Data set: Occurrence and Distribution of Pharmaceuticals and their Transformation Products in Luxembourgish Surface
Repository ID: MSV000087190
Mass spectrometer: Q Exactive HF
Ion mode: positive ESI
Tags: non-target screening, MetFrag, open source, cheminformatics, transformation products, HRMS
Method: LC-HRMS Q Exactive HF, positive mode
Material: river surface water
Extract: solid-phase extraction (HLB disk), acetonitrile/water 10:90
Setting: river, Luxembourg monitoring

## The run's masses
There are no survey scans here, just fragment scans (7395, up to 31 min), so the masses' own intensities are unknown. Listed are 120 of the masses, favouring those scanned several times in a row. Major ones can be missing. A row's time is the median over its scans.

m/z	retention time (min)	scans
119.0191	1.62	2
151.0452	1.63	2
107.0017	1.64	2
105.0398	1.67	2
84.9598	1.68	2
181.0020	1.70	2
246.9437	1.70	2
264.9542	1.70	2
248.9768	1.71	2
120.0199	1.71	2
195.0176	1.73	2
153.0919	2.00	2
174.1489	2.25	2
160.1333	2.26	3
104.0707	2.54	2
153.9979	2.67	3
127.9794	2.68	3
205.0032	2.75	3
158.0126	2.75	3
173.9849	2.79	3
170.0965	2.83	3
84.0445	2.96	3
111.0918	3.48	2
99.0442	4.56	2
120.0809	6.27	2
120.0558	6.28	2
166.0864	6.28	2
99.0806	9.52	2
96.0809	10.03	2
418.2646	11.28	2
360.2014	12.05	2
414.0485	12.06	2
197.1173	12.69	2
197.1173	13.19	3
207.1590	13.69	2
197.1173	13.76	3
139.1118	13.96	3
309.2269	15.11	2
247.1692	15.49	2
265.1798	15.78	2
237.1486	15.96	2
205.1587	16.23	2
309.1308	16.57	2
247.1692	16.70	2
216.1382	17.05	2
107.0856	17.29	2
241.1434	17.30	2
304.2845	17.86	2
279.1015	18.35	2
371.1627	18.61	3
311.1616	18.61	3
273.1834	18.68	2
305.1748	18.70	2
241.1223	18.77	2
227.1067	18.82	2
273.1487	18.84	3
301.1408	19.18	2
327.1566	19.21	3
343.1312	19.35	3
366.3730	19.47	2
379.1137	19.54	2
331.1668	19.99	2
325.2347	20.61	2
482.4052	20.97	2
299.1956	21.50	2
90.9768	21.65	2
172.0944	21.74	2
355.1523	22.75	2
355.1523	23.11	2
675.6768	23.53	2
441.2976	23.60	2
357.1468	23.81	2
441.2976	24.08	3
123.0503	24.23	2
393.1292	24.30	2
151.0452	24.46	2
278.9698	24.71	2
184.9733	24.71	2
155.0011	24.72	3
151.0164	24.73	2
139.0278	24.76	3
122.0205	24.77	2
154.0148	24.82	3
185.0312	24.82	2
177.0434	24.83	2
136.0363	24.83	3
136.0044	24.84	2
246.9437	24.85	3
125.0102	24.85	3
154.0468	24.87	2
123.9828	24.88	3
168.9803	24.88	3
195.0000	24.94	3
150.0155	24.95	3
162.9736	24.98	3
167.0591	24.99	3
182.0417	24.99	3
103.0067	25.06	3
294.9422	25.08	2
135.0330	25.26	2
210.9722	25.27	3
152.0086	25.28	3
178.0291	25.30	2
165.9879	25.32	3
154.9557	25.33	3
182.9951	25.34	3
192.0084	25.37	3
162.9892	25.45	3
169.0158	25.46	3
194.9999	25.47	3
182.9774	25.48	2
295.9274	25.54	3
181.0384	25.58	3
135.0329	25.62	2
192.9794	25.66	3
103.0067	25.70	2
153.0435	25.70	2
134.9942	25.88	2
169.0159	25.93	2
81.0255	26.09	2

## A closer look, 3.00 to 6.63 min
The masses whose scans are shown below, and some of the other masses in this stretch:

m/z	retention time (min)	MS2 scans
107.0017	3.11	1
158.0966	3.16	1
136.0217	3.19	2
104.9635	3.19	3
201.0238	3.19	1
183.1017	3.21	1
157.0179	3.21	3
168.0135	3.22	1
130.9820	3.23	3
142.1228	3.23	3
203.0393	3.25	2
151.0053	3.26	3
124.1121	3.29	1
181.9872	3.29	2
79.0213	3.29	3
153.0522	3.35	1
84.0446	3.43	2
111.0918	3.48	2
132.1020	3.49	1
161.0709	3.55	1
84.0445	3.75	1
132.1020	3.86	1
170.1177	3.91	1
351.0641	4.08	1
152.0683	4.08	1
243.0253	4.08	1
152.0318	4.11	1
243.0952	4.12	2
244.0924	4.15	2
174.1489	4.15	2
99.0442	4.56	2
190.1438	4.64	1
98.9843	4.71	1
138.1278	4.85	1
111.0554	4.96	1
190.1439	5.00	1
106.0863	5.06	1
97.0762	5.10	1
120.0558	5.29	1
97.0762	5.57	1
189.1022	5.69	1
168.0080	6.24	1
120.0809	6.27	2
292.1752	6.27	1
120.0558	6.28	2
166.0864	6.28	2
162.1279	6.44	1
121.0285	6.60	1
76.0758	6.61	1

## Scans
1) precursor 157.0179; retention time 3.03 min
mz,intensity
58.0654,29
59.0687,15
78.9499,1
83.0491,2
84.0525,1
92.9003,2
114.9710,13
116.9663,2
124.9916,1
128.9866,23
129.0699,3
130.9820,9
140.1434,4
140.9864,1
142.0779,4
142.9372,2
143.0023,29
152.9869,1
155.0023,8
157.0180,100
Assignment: Neutral losses: C2H4 to 128.9866, C3H6 to 114.9710.

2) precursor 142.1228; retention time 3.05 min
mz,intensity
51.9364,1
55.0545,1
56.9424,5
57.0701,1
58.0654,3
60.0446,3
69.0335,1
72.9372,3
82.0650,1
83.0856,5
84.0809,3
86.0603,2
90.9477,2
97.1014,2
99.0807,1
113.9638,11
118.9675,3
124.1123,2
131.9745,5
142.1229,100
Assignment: Ion formula probably C8H16NO+.

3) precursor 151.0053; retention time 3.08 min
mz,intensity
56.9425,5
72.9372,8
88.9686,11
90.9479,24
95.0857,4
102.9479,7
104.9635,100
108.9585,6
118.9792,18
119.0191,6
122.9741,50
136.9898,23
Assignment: Likely inorganic or metal-containing ion.

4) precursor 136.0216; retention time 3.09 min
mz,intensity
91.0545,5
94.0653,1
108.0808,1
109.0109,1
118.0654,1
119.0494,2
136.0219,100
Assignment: Ion formula probably C7H6NS+.

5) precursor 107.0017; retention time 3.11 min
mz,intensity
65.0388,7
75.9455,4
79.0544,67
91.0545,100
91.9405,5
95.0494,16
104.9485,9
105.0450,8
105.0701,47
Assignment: Not annotated.

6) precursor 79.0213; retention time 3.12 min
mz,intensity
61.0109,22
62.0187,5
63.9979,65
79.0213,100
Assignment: [M+H]+ of C2H6OS: Dimethyl sulfoxide, C[S+](C)[O-].
Peak assignments: 61.0109 = C2H5S+ loss of H2O; 79.0213 = precursor
Structure candidates for C2H6OS [M+H]+, most likely first: Dimethyl sulfoxide, C[S+](C)[O-] (90%); not listed (10%)

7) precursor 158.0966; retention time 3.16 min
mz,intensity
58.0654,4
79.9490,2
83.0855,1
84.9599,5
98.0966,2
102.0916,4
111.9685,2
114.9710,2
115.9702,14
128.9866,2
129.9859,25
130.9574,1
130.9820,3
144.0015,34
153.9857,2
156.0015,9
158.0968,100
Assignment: Ion formula probably C11H12N+. This spectrum alone may not be enough to confirm it.

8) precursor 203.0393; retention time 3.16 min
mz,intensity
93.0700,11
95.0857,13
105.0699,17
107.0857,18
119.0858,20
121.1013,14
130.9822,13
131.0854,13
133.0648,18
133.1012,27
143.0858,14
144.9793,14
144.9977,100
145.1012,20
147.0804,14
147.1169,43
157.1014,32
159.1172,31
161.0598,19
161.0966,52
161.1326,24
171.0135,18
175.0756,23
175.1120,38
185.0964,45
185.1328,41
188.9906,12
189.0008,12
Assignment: Neutral losses: CH4O to 171.0135. By mass alone: 107.0857 C8H11+, 95.0857 C7H11+, 93.0700 C7H9+.

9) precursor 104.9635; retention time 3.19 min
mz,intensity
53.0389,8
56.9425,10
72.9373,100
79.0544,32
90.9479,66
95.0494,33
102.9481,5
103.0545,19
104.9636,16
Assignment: Likely iron adduct ion: FeCH5O2+.

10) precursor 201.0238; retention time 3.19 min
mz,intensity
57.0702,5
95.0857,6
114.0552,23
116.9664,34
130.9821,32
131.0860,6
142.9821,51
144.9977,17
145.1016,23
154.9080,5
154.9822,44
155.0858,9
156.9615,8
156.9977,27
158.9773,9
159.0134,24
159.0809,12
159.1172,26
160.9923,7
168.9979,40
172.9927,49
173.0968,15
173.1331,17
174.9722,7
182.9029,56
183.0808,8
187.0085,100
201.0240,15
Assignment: Neutral losses: C2H4 to 172.9927, CH4O to 168.9979, C2H2O to 159.0134, C2H6O to 154.9822.

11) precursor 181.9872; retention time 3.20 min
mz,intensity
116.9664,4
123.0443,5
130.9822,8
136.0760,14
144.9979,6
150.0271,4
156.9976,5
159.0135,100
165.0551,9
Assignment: Likely inorganic or metal-containing ion. This scan alone may not settle the call.

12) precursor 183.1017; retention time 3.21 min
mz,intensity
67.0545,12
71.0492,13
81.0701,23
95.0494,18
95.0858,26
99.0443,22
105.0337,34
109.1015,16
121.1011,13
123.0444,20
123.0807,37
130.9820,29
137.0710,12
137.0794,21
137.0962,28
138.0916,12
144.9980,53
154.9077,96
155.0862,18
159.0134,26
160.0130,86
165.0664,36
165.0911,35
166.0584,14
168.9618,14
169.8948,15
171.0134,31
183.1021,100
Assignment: C10H15O3+; most likely C10H14O3 as [M+H]+. No structure assigned.

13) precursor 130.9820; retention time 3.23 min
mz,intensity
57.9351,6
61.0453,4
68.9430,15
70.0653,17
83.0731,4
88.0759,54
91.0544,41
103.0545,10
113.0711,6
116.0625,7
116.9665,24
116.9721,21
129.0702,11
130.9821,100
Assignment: No annotation.

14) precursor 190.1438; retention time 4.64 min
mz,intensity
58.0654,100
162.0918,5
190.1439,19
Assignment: Ion formula C9H20NO3+; adduct and structure open.
Peak assignments: 58.0654 = C3H8N+ loss of C6H12O3; 190.1439 = precursor
Structure candidates for C9H19NO3 [M+H]+, most likely first: 6-hydroxy-N-(3-hydroxypropyl)hexanamide, O=C(CCCCCO)NCCCO (35%); not listed (65%)

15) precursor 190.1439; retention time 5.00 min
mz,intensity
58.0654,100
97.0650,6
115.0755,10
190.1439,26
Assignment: Ion formula C9H20NO3+; adduct and structure open.
Peak assignments: 58.0654 = C3H8N+ loss of C6H12O3; 97.0650 = C6H9O+; 115.0755 = C6H11O2+ loss of C3H9NO; 190.1439 = precursor
Structure candidates for C9H19NO3 [M+H]+, most likely first: 6-hydroxy-N-(3-hydroxypropyl)hexanamide, O=C(CCCCCO)NCCCO (35%); not listed (65%)

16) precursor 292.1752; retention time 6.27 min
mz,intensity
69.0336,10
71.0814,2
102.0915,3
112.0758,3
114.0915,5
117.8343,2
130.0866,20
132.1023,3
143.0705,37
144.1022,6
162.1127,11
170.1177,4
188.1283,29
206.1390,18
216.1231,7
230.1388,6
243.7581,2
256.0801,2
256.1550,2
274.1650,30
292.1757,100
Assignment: C13H26NO6+; most likely C13H25NO6 as [M+H]+. No structure assigned.
Peak assignments: 69.0336 = C4H5O+; 102.0915 = C5H12NO+ loss of C8H14O5; 112.0758 = C6H10NO+ loss of C7H16O5; 114.0915 = C6H12NO+ loss of C7H14O5; 130.0866 = C6H12NO2+ loss of C7H14O4; 132.1023 = C6H14NO2+ loss of C7H12O4; 143.0705 = C7H11O3+ loss of C6H15NO3; 144.1022 = C7H14NO2+ loss of C6H12O4; 162.1127 = C7H16NO3+ loss of C6H10O3; 170.1177 = C9H16NO2+ loss of C4H10O4; 188.1283 = C9H18NO3+ loss of C4H8O3; 206.1390 = C9H20NO4+ loss of C4H6O2; 216.1231 = C10H18NO4+ loss of C3H8O2; 230.1388 = C11H20NO4+ loss of C2H6O2; 256.1550 = C13H22NO4+ loss of 2 H2O; 274.1650 = C13H24NO5+ loss of H2O; 292.1757 = precursor

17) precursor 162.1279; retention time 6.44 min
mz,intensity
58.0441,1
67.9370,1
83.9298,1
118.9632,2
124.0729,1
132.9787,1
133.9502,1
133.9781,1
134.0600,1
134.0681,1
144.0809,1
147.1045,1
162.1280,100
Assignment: Ion formula C11H16N+; adduct and structure open. Another ion of the same compound would help confirm this.

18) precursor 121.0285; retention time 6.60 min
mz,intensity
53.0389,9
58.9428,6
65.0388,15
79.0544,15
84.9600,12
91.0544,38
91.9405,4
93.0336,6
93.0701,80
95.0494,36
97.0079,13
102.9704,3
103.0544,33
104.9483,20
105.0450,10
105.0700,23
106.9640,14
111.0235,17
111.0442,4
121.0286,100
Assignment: Ion formula C7H5O2+; adduct and structure open.

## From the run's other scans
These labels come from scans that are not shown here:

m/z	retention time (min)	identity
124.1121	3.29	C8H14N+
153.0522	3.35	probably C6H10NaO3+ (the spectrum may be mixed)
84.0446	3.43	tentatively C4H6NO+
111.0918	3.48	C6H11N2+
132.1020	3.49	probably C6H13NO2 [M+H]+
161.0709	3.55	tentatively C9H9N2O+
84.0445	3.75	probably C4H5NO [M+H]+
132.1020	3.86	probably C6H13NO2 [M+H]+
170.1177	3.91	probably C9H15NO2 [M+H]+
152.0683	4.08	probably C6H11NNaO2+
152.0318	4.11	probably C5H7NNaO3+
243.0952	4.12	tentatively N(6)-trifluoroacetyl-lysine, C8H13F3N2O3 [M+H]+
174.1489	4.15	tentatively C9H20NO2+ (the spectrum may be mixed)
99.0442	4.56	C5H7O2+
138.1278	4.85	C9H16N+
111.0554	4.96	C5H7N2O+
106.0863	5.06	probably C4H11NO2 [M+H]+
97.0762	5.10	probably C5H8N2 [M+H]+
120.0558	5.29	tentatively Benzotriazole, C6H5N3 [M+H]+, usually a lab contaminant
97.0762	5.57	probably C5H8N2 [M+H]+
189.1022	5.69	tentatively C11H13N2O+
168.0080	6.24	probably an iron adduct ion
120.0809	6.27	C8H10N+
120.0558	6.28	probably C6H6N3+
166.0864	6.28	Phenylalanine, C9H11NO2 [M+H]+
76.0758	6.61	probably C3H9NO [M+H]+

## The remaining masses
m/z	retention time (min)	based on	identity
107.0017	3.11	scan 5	no label
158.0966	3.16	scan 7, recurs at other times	tentatively C11H12N+ (perhaps background, or a peak's tail)
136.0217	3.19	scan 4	tentatively C7H6NS+
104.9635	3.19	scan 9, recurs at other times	probably an iron adduct ion (perhaps background, or a peak's tail)
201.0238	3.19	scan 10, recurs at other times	no label (perhaps background, or a peak's tail)
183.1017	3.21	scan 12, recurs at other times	probably C10H14O3 [M+H]+ (perhaps background, or a peak's tail)
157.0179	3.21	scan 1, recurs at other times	no label (perhaps background, or a peak's tail)
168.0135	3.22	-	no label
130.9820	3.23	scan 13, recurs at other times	no label (perhaps background, or a peak's tail)
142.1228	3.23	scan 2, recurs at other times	tentatively C8H16NO+ (perhaps background, or a peak's tail)
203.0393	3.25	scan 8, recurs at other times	no label (perhaps background, or a peak's tail)
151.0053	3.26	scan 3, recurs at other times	probably an inorganic or metal-containing ion (perhaps background, or a peak's tail)
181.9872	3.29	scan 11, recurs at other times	probably an inorganic or metal-containing ion (perhaps background, or a peak's tail)
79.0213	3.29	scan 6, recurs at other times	Dimethyl sulfoxide, C2H6OS [M+H]+, usually a lab contaminant (perhaps background, or a peak's tail)
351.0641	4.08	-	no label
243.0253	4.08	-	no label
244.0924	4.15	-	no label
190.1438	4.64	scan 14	C9H20NO3+
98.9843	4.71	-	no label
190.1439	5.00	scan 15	C9H20NO3+
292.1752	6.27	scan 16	probably C13H25NO6 [M+H]+
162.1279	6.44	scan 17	probably C11H16N+
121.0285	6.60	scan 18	probably C7H5O2+